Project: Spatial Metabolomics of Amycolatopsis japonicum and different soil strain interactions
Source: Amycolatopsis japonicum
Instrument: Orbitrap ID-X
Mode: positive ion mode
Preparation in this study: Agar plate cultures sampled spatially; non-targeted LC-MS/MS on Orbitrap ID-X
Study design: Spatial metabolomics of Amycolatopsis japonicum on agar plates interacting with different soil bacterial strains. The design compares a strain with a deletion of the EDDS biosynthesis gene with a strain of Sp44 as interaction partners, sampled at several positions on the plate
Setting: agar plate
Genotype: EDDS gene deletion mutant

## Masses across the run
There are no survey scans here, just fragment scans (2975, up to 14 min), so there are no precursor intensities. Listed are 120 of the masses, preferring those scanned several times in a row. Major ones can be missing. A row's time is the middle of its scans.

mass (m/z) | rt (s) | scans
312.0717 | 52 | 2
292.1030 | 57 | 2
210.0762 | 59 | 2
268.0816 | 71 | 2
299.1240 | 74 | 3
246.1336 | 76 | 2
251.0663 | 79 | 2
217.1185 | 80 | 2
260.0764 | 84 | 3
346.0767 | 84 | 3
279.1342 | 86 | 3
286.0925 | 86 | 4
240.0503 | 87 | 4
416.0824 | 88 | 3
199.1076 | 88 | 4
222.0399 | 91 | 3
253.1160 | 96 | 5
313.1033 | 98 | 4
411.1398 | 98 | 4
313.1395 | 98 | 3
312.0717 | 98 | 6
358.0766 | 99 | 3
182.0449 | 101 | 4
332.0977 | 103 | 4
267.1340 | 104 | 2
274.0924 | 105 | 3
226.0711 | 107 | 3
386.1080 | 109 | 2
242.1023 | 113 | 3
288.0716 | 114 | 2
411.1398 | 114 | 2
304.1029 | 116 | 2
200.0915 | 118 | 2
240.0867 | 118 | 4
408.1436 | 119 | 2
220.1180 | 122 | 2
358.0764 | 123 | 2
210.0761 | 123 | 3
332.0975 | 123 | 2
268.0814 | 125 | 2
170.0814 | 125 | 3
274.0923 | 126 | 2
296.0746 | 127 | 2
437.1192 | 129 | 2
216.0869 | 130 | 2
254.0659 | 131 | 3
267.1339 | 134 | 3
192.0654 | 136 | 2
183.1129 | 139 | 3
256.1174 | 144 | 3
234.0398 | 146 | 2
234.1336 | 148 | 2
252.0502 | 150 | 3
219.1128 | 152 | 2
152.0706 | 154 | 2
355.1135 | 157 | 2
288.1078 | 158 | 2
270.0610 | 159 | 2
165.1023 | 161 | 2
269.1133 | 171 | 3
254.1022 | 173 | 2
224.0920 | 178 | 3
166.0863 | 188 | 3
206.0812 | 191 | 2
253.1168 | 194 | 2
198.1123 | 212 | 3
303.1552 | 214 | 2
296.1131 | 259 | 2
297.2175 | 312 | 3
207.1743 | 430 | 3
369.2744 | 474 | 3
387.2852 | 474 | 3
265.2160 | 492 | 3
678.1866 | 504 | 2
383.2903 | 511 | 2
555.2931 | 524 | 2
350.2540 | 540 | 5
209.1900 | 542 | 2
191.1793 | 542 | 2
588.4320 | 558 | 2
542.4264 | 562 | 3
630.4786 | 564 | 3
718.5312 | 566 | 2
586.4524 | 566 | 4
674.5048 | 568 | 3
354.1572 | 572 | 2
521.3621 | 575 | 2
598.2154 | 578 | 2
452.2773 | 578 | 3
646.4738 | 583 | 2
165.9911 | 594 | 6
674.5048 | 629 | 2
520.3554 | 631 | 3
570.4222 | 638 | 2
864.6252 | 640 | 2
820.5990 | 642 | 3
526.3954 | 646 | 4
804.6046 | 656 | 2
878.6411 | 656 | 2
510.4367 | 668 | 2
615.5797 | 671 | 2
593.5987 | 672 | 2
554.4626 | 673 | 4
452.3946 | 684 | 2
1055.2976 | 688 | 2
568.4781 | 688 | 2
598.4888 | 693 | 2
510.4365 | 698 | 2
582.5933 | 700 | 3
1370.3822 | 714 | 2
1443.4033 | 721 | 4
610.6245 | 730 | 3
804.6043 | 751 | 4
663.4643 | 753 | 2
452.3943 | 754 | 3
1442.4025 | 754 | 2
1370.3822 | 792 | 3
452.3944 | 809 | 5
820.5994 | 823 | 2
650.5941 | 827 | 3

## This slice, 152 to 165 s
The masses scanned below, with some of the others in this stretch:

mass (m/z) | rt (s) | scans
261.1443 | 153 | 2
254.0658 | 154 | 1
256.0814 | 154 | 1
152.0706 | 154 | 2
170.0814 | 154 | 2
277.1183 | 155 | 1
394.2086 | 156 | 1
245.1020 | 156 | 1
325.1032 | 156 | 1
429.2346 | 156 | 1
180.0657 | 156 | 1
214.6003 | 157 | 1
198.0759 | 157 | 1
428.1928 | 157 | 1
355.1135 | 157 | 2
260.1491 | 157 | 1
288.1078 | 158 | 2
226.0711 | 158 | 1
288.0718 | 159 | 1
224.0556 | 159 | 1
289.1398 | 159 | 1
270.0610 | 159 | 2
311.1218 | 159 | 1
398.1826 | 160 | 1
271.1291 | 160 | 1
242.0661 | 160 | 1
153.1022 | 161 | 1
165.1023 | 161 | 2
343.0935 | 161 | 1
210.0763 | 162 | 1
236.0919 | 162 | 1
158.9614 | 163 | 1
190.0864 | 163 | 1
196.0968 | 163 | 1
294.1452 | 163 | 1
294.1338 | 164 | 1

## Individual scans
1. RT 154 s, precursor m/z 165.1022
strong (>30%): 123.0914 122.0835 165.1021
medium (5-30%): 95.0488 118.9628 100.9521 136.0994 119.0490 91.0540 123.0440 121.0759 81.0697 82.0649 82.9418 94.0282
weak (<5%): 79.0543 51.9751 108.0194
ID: Ion C9H13N2O+, likely [M+H]+ of C9H12N2O; structure open. (p = 0.94). Likely class: Diazines.
Peaks: 165.1021 precursor | 136.0994 C8H12N2+• | 123.0914 C7H11N2+ (C2H2O lost) | 122.0835 C7H10N2+• | 121.0759 C7H9N2+ (C2H4O lost) | 119.0490 C8H7O+ (CH6N2 lost) | 95.0488 C6H7O+ (C3H6N2 lost) | 94.0282 C5H4NO+ (C4H9N lost) | 91.0540 C7H7+ (C2H6N2O lost) | 82.0649 C5H8N+ (C4H5NO lost) | 81.0697 C6H9+ (C3H4N2O lost) | 79.0543 C6H7+ (C3H6N2O lost)

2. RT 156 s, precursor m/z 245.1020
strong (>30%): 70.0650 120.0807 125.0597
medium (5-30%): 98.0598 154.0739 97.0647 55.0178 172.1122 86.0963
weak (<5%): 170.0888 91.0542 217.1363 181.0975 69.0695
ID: Low-mass fragments fit 125.0597 C7H9O2+, 120.0807 C8H10N+, 98.0598 C5H8NO+, 97.0647 C6H9O+, 86.0963 C5H12N+, 70.0650 C4H8N+, 55.0178 C3H3O+. Often a marker: 120.0807 (phenylalanine immonium), 70.0650 (proline immonium); isomers are possible. No confident formula. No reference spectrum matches.

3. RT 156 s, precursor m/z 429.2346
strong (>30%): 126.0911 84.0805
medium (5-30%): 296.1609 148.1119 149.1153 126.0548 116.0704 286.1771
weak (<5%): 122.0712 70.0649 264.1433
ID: Tentative composition C19H33N4O7+. Another ion of the same compound would help confirm this. (p = 0.61).
Peaks: 148.1119 C10H14N+ | 126.0911 C7H12NO+ | 126.0548 C6H8NO2+ | 122.0712 C6H8N3+ | 116.0704 C5H10NO2+ | 84.0805 C5H10N+

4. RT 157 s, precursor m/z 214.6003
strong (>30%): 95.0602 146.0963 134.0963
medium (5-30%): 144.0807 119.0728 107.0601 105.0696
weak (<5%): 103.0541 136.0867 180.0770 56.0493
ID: No confident formula. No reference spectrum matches.

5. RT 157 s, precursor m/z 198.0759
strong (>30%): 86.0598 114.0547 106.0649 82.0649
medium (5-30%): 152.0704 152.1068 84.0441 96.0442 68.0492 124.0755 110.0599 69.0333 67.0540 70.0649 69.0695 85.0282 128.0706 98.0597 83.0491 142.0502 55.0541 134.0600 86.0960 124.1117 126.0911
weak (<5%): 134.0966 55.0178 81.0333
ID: Ion C9H12NO4+, likely [M+H]+ of C9H11NO4; structure open. (p = 0.78).
Possible structures for C9H11NO4 [M+H]+ (probability): 1-but-2-ynoyl-4-hydroxypyrrolidine-2-carboxylic acid, CC#CC(=O)N1CC(O)CC1C(=O)O, p=0.13 | 1-(2-methylprop-2-enoyl)-5-oxopyrrolidine-2-carboxylic acid, C=C(C)C(=O)N1C(=O)CCC1C(=O)O, p=0.04 | none of these, p=0.83
Peaks: 152.0704 C8H10NO2+ (CH2O2 lost) | 142.0502 C6H8NO3+ (C3H4O lost) | 134.0600 C8H8NO+ (CH2O2 + H2O lost) | 128.0706 C6H10NO2+ (C3H2O2 lost) | 126.0911 C7H12NO+ (C2O3 lost) | 124.0755 C7H10NO+ (C2H2O3 lost) | 114.0547 C5H8NO2+ (C4H4O2 lost) | 110.0599 C6H8NO+ (C3H4O3 lost) | 106.0649 C7H8N+ (C2H4O4 lost) | 98.0597 C5H8NO+ (C4H4O3 lost) | 96.0442 C5H6NO+ (C4H6O3 lost) | 86.0598 C4H8NO+ (C5H4O3 lost) | 85.0282 C4H5O2+ (C5H7NO2 lost) | 84.0441 C4H6NO+ (C5H6O3 lost) | 83.0491 C5H7O+ (C4H5NO3 lost) | 82.0649 C5H8N+ (C4H4O4 lost) | 81.0333 C5H5O+ (C4H7NO3 lost) | 70.0649 C4H8N+ (C5H4O4 lost) | 69.0695 C5H9+ (C4H3NO4 lost) | 69.0333 C4H5O+ (C5H7NO3 lost) | 68.0492 C4H6N+ (C5H6O4 lost) | 67.0540 C5H7+ (C4H5NO4 lost) | 55.0541 C4H7+ (C5H5NO4 lost) | 55.0178 C3H3O+ (C6H9NO3 lost)

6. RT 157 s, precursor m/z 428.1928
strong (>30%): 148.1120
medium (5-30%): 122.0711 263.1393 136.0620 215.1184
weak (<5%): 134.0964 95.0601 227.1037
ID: Formula candidates: C21H26N5O5+, score 0.59. Top candidate: [M+H]+ of C21H25N5O5. If C21H26N5O5+: fragments: 263.1393 C14H19N2O3+, 215.1184 C13H15N2O+, 148.1120 C10H14N+, 136.0620 C5H6N5+, 134.0964 C9H12N+, 122.0711 C6H8N3+. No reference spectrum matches.

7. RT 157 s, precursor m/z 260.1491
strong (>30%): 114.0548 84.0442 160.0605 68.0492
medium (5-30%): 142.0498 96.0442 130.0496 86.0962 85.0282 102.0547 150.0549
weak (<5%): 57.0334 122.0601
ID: Ion C12H22NO5+, likely [M+H]+ of C12H21NO5; structure open. (p = 0.96). Likely class: Carboxylic acids and derivatives.
Peaks: 160.0605 C6H10NO4+ (C6H12O lost) | 142.0498 C6H8NO3+ (C6H14O2 lost) | 130.0496 C5H8NO3+ (C7H14O2 lost) | 114.0548 C5H8NO2+ (C7H14O3 lost) | 102.0547 C4H8NO2+ (C8H14O3 lost) | 96.0442 C5H6NO+ (C7H16O4 lost) | 86.0962 C5H12N+ (C7H10O5 lost) | 85.0282 C4H5O2+ (C8H17NO3 lost) | 84.0442 C4H6NO+ (C8H16O4 lost) | 68.0492 C4H6N+ (C8H16O5 lost)

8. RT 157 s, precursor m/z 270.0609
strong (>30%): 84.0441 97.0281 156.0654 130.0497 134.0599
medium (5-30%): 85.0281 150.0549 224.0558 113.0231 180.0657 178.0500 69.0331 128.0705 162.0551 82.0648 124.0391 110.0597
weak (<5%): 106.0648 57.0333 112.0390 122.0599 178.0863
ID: Composition C11H12NO7+; not identified further. (p = 0.99).
Peaks: 224.0558 C10H10NO5+ (CH2O2 lost) | 180.0657 C9H10NO3+ (C2H2O4 lost) | 178.0500 C9H8NO3+ (C2H4O4 lost) | 162.0551 C9H8NO2+ (C2H4O5 lost) | 156.0654 C7H10NO3+ (C4H2O4 lost) | 150.0549 C8H8NO2+ (C3H4O5 lost) | 134.0599 C8H8NO+ (C3H4O6 lost) | 130.0497 C5H8NO3+ (C6H4O4 lost) | 124.0391 C6H6NO2+ (C5H6O5 lost) | 113.0231 C5H5O3+ (C6H7NO4 lost) | 110.0597 C6H8NO+ (C5H4O6 lost) | 97.0281 C5H5O2+ (C6H7NO5 lost) | 85.0281 C4H5O2+ (C7H7NO5 lost) | 84.0441 C4H6NO+ (C7H6O6 lost) | 82.0648 C5H8N+ (C6H4O7 lost) | 69.0331 C4H5O+

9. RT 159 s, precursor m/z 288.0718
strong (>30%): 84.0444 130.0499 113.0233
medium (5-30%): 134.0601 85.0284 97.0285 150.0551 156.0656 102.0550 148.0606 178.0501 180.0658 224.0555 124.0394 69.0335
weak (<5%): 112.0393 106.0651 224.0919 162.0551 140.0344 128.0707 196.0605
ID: Tentative composition C11H14NO8+. (p = 0.81).
Peaks: 224.0555 C10H10NO5+ (CH2O2 + H2O lost) | 180.0658 C9H10NO3+ (C2H4O5 lost) | 178.0501 C9H8NO3+ (C2H6O5 lost) | 162.0551 C9H8NO2+ (C2H6O6 lost) | 156.0656 C7H10NO3+ (C4H4O5 lost) | 150.0551 C8H8NO2+ (C3H6O6 lost) | 148.0606 C5H10NO4+ (C6H4O4 lost) | 140.0344 C6H6NO3+ (C5H8O5 lost) | 134.0601 C8H8NO+ (C3H6O7 lost) | 130.0499 C5H8NO3+ (C6H6O5 lost) | 124.0394 C6H6NO2+ (C5H8O6 lost) | 113.0233 C5H5O3+ (C6H9NO5 lost) | 112.0393 C5H6NO2+ (C6H8O6 lost) | 106.0651 C7H8N+ (C4H6O8 lost) | 102.0550 C4H8NO2+ (C7H6O6 lost) | 97.0285 C5H5O2+ (C6H9NO6 lost) | 85.0284 C4H5O2+ | 84.0444 C4H6NO+ | 69.0335 C4H5O+

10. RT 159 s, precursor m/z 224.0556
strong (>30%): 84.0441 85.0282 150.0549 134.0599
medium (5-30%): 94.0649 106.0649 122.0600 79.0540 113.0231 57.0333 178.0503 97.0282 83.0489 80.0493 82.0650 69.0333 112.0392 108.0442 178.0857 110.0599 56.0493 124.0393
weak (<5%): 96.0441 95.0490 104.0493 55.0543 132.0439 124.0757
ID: Composition C10H10NO5+; not identified further. (p = 0.96).
Peaks: 178.0503 C9H8NO3+ (CH2O2 lost) | 150.0549 C8H8NO2+ (C2H2O3 lost) | 134.0599 C8H8NO+ (C2H2O4 lost) | 124.0393 C6H6NO2+ (C4H4O3 lost) | 122.0600 C7H8NO+ (C3H2O4 lost) | 113.0231 C5H5O3+ (C5H5NO2 lost) | 112.0392 C5H6NO2+ (C5H4O3 lost) | 110.0599 C6H8NO+ (C4H2O4 lost) | 108.0442 C6H6NO+ (C4H4O4 lost) | 106.0649 C7H8N+ (C3H2O5 lost) | 104.0493 C7H6N+ (C3H4O5 lost) | 97.0282 C5H5O2+ (C5H5NO3 lost) | 96.0441 C5H6NO+ (C5H4O4 lost) | 95.0490 C6H7O+ (C4H3NO4 lost) | 94.0649 C6H8N+ (C4H2O5 lost) | 85.0282 C4H5O2+ (C6H5NO3 lost) | 84.0441 C4H6NO+ (C6H4O4 lost) | 83.0489 C5H7O+ (C5H3NO4 lost) | 80.0493 C5H6N+ (C5H4O5 lost) | 79.0540 C6H7+ (C4H3NO5 lost) | 69.0333 C4H5O+ (C6H5NO4 lost) | 57.0333 C3H5O+ (C7H5NO4 lost) | 56.0493 C3H6N+ (C7H4O5 lost)

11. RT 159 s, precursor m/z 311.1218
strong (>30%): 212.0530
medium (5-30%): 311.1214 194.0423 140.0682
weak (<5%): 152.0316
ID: Ion C12H20N2NaO6+, likely [M+Na]+ of C12H20N2O6; structure open. (p = 0.99).
Possible structures for C12H20N2O6 [M+Na]+ (probability): CC(=O)NC(CCC(=O)NC(C(=O)O)C(C)C)C(=O)O (in silico), p=0.19 | CCCC(NC(=O)CCC(NC(C)=O)C(=O)O)C(=O)O, p=0.08 | none of these, p=0.73
Peaks: 311.1214 precursor | 212.0530 C7H11NNaO5+ (C5H9NO lost) | 194.0423 C7H9NNaO4+ (C5H11NO2 lost) | 152.0316 C5H7NNaO3+ (C7H13NO3 lost) | 140.0682 C5H11NNaO2+ (C7H9NO4 lost)

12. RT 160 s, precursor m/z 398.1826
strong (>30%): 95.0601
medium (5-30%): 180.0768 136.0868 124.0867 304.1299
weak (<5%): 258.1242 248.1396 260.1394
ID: Ion C20H24N5O4+, likely [M+H]+ of C20H23N5O4; structure open. (p = 0.89).
Peaks: 258.1242 C14H16N3O2+ (C6H8N2O2 lost) | 248.1396 C13H18N3O2+ (C7H6N2O2 lost) | 180.0768 C8H10N3O2+ | 136.0868 C7H10N3+ | 124.0867 C6H10N3+ | 95.0601 C5H7N2+

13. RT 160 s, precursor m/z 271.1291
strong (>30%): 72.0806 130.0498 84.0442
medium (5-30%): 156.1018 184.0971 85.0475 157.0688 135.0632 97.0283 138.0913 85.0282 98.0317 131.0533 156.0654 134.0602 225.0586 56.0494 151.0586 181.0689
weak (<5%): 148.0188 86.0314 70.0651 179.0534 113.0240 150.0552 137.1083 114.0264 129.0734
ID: Composition C12H19N2O5+; not identified further. (p = 1.00).
Peaks: 184.0971 C9H14NO3+ (C3H5NO2 lost) | 156.1018 C8H14NO2+ (C4H5NO3 lost) | 156.0654 C7H10NO3+ (C5H9NO2 lost) | 138.0913 C8H12NO+ (C4H7NO4 lost) | 134.0602 C8H8NO+ (C4H11NO4 lost) | 130.0498 C5H8NO3+ (C7H11NO2 lost) | 97.0283 C5H5O2+ (C7H14N2O3 lost) | 85.0282 C4H5O2+ (C8H14N2O3 lost) | 84.0442 C4H6NO+ (C8H13NO4 lost) | 72.0806 C4H10N+ (C8H9NO5 lost) | 56.0494 C3H6N+

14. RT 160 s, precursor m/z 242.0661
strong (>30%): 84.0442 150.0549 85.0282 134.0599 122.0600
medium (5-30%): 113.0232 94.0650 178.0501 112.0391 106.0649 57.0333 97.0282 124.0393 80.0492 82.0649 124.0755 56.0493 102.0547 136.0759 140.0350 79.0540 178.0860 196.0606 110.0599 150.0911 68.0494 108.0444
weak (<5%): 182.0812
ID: Composition C10H12NO6+; not identified further. (p = 1.00). Likely class: Carboxylic acids and derivatives.
Peaks: 196.0606 C9H10NO4+ (CH2O2 lost) | 178.0501 C9H8NO3+ (CH2O2 + H2O lost) | 150.0549 C8H8NO2+ (C2H4O4 lost) | 136.0759 C8H10NO+ (C2H2O5 lost) | 134.0599 C8H8NO+ (C2H4O5 lost) | 124.0755 C7H10NO+ (C3H2O5 lost) | 124.0393 C6H6NO2+ (C4H6O4 lost) | 122.0600 C7H8NO+ (C3H4O5 lost) | 113.0232 C5H5O3+ (C5H7NO3 lost) | 112.0391 C5H6NO2+ (C5H6O4 lost) | 110.0599 C6H8NO+ (C4H4O5 lost) | 108.0444 C6H6NO+ (C4H6O5 lost) | 106.0649 C7H8N+ (C3H4O6 lost) | 102.0547 C4H8NO2+ (C6H4O4 lost) | 97.0282 C5H5O2+ (C5H7NO4 lost) | 94.0650 C6H8N+ (C4H4O6 lost) | 85.0282 C4H5O2+ (C6H7NO4 lost) | 84.0442 C4H6NO+ (C6H6O5 lost) | 82.0649 C5H8N+ (C5H4O6 lost) | 80.0492 C5H6N+ (C5H6O6 lost) | 79.0540 C6H7+ (C4H5NO6 lost) | 68.0494 C4H6N+ (C6H6O6 lost) | 57.0333 C3H5O+ (C7H7NO5 lost) | 56.0493 C3H6N+ (C7H6O6 lost)

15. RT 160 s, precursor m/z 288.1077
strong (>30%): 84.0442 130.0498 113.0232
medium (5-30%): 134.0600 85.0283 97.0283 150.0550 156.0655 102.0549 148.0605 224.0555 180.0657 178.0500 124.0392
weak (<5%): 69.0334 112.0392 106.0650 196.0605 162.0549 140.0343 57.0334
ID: Composition C12H18NO7+; not identified further. (p = 1.00).
Peaks: 224.0555 C10H10NO5+ | 180.0657 C9H10NO3+ (C3H8O4 lost) | 178.0500 C9H8NO3+ | 156.0655 C7H10NO3+ (C5H8O4 lost) | 150.0550 C8H8NO2+ (C4H10O5 lost) | 148.0605 C5H10NO4+ (C7H8O3 lost) | 134.0600 C8H8NO+ (C4H10O6 lost) | 130.0498 C5H8NO3+ (C7H10O4 lost) | 124.0392 C6H6NO2+ (C6H12O5 lost) | 113.0232 C5H5O3+ (C7H13NO4 lost) | 112.0392 C5H6NO2+ (C7H12O5 lost) | 106.0650 C7H8N+ (C5H10O7 lost) | 102.0549 C4H8NO2+ (C8H10O5 lost) | 97.0283 C5H5O2+ (C7H13NO5 lost) | 85.0283 C4H5O2+ | 84.0442 C4H6NO+ | 69.0334 C4H5O+

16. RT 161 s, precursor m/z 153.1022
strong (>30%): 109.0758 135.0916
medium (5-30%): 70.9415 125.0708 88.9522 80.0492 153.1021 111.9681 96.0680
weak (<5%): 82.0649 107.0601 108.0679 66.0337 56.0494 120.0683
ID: Composition C8H13N2O+; not identified further. (p = 1.00). Likely class: Diazines.
Peaks: 153.1021 precursor | 135.0916 C8H11N2+ (H2O lost) | 125.0708 C6H9N2O+ (C2H4 lost) | 109.0758 C6H9N2+ (C2H4O lost) | 107.0601 C6H7N2+ (C2H6O lost) | 82.0649 C5H8N+ (C3H5NO lost) | 80.0492 C5H6N+ (C3H7NO lost)

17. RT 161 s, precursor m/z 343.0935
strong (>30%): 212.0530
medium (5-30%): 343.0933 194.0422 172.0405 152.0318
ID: Ion C12H20N2NaO6S+, likely [M+Na]+ of C12H20N2O6S; structure open. (p = 0.99). Likely class: Carboxylic acids and derivatives.
Possible structures for C12H20N2O6S [M+Na]+ (probability): CSCCC(NC(=O)CCC(NC(C)=O)C(=O)O)C(=O)O (in silico), p=0.20 | CSCCC(NC(=O)C(CCC(=O)O)NC(C)=O)C(=O)O (in silico), p=0.03 | none of these, p=0.77
Peaks: 343.0933 precursor | 212.0530 C7H11NNaO5+ (C5H9NOS lost) | 194.0422 C7H9NNaO4+ (C5H11NO2S lost) | 172.0405 C5H11NNaO2S+ (C7H9NO4 lost) | 152.0318 C5H7NNaO3+ (C7H13NO3S lost)

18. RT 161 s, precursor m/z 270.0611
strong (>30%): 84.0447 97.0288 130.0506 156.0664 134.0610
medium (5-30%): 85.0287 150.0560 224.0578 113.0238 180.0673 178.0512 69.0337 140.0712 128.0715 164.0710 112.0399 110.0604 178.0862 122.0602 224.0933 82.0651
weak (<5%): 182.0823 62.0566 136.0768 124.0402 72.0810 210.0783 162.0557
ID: Tentative composition C11H12NO7+. Another ion of the same compound would help confirm this. (p = 0.88).
Peaks: 164.0710 C9H10NO2+ (C2H2O5 lost) | 140.0712 C7H10NO2+ (C4H2O5 lost) | 130.0506 C5H8NO3+ (C6H4O4 lost) | 122.0602 C7H8NO+ (C4H4O6 lost) | 113.0238 C5H5O3+ (C6H7NO4 lost) | 112.0399 C5H6NO2+ (C6H6O5 lost) | 110.0604 C6H8NO+ (C5H4O6 lost) | 97.0288 C5H5O2+ (C6H7NO5 lost) | 85.0287 C4H5O2+ (C7H7NO5 lost) | 84.0447 C4H6NO+ (C7H6O6 lost) | 82.0651 C5H8N+ (C6H4O7 lost) | 69.0337 C4H5O+

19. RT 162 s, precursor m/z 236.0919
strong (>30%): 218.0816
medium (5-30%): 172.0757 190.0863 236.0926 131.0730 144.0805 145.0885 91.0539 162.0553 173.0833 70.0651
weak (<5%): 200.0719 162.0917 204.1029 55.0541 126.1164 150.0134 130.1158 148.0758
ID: Ion C12H14NO4+, likely [M+H]+ of C12H13NO4; structure open. (p = 0.74).
Peaks: 236.0926 precursor | 218.0816 C12H12NO3+ (H2O lost) | 190.0863 C11H12NO2+ (CH2O2 lost) | 172.0757 C11H10NO+ (CH2O2 + H2O lost) | 162.0917 C10H12NO+ (C2H2O3 lost) | 162.0553 C9H8NO2+ (C3H6O2 lost) | 145.0885 C10H11N+• | 144.0805 C10H10N+ (C2H4O4 lost) | 131.0730 C9H9N+• | 91.0539 C7H7+ (C5H7NO4 lost) | 70.0651 C4H8N+ (C8H6O4 lost)

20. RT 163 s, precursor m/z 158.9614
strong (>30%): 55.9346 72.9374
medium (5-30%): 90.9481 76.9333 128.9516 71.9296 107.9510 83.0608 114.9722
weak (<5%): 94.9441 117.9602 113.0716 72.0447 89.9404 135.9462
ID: Likely salt cluster ion. (p = 0.80)

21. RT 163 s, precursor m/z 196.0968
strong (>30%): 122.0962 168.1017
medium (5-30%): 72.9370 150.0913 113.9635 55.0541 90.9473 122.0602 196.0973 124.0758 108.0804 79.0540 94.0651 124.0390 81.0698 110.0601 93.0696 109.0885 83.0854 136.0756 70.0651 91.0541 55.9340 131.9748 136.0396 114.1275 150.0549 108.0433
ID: Composition C10H14NO3+; not identified further. (p = 1.00).
Possible structures (probability): kainic acid, C=C(C)C1CNC(C(=O)O)C1CC(=O)O as [M+H-H2O]+, p=0.17 | 5-piperidin-1-ylfuran-2-carboxylic acid, O=C(O)c1ccc(N2CCCCC2)o1 as [M+H]+, p=0.07 | CC1(C)OC(=O)CC2C(C(=O)O)NCC21 as [M+H-H2O]+, p=0.03 | none of these, p=0.73
Peaks: 196.0973 precursor | 168.1017 C9H14NO2+ (CO lost) | 150.0913 C9H12NO+ (CH2O2 lost) | 150.0549 C8H8NO2+ (C2H6O lost) | 136.0756 C8H10NO+ (C2H4O2 lost) | 136.0396 C7H6NO2+ (C3H8O lost) | 124.0758 C7H10NO+ (C3H4O2 lost) | 124.0390 C6H6NO2+ (C4H8O lost) | 122.0962 C8H12N+ (C2H2O3 lost) | 122.0602 C7H8NO+ (C3H6O2 lost) | 110.0601 C6H8NO+ (C4H6O2 lost) | 108.0804 C7H10N+ (C3H4O3 lost) | 108.0433 C6H6NO+ (C4H8O2 lost) | 94.0651 C6H8N+ (C4H6O3 lost) | 93.0696 C7H9+ (C3H5NO3 lost) | 91.0541 C7H7+ (C3H7NO3 lost) | 83.0854 C6H11+ (C4H3NO3 lost) | 81.0698 C6H9+ (C4H5NO3 lost) | 79.0540 C6H7+ (C4H7NO3 lost) | 70.0651 C4H8N+ (C6H6O3 lost) | 55.0541 C4H7+ (C6H7NO3 lost)

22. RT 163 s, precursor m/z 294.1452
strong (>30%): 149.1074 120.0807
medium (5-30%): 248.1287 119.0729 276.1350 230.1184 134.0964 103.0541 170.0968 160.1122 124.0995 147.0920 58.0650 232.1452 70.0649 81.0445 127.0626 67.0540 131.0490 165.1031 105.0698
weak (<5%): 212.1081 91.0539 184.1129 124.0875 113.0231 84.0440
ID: Tentative composition C14H20N3O4+. (p = 0.63).
Peaks: 170.0968 C12H12N+ (C2H8N2O4 lost) | 160.1122 C11H14N+ (C3H6N2O4 lost) | 149.1074 C9H13N2+ (C5H7NO4 lost) | 147.0920 C9H11N2+ (C5H9NO4 lost) | 134.0964 C9H12N+ (C5H8N2O4 lost) | 131.0490 C9H7O+ (C5H13N3O3 lost) | 120.0807 C8H10N+ (C6H10N2O4 lost) | 119.0729 C8H9N+• | 105.0698 C8H9+ (C6H11N3O4 lost) | 103.0541 C8H7+ (C6H13N3O4 lost) | 81.0445 C4H5N2+ | 70.0649 C4H8N+ | 67.0540 C5H7+ | 58.0650 C3H8N+

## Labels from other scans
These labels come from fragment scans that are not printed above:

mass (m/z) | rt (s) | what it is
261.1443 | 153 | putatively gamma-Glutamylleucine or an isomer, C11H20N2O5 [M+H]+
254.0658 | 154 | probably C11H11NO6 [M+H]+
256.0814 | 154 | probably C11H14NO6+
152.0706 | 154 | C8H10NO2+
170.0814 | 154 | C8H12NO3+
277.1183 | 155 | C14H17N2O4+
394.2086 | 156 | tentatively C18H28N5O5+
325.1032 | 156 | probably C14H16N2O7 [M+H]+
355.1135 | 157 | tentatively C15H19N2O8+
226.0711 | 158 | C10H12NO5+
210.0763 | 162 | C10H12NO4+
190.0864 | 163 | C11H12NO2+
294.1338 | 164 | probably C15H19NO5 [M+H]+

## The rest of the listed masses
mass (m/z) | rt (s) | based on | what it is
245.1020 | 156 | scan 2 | unknown
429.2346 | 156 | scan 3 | tentatively C19H33N4O7+
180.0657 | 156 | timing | probably [M+H-H2O]+ of the molecule that gives 198.0759 (C9H11NO4)
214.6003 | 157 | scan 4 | unknown
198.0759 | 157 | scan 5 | probably C9H11NO4 [M+H]+
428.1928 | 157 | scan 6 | unknown
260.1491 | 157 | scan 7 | probably C12H21NO5 [M+H]+
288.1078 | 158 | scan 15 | C12H18NO7+
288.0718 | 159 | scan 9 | tentatively C11H14NO8+
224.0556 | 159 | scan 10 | C10H10NO5+
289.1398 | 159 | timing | probably [M+H]+ of the molecule that gives 311.1218 (C12H20N2O6)
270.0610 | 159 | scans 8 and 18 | C11H12NO7+
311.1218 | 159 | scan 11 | probably C12H20N2O6 [M+Na]+
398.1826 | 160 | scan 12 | probably C20H23N5O4 [M+H]+
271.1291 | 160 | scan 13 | C12H19N2O5+
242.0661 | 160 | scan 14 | C10H12NO6+
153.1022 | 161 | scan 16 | C8H13N2O+
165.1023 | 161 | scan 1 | probably C9H12N2O [M+H]+
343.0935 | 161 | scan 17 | probably C12H20N2O6S [M+Na]+
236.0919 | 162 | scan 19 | probably C12H13NO4 [M+H]+
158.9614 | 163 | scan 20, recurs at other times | probably a salt cluster ion (perhaps background, or a peak's tail)
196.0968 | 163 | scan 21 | C10H14NO3+
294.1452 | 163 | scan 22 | tentatively C14H20N3O4+

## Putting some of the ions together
- At 157 s, 2 masses probably come from one molecule, C9H11NO4: 198.0759 [M+H]+ and 180.0657 [M+H-H2O]+.
- At 159 s, 2 masses probably come from one molecule, C12H20N2O6: 311.1218 [M+Na]+ and 289.1398 [M+H]+.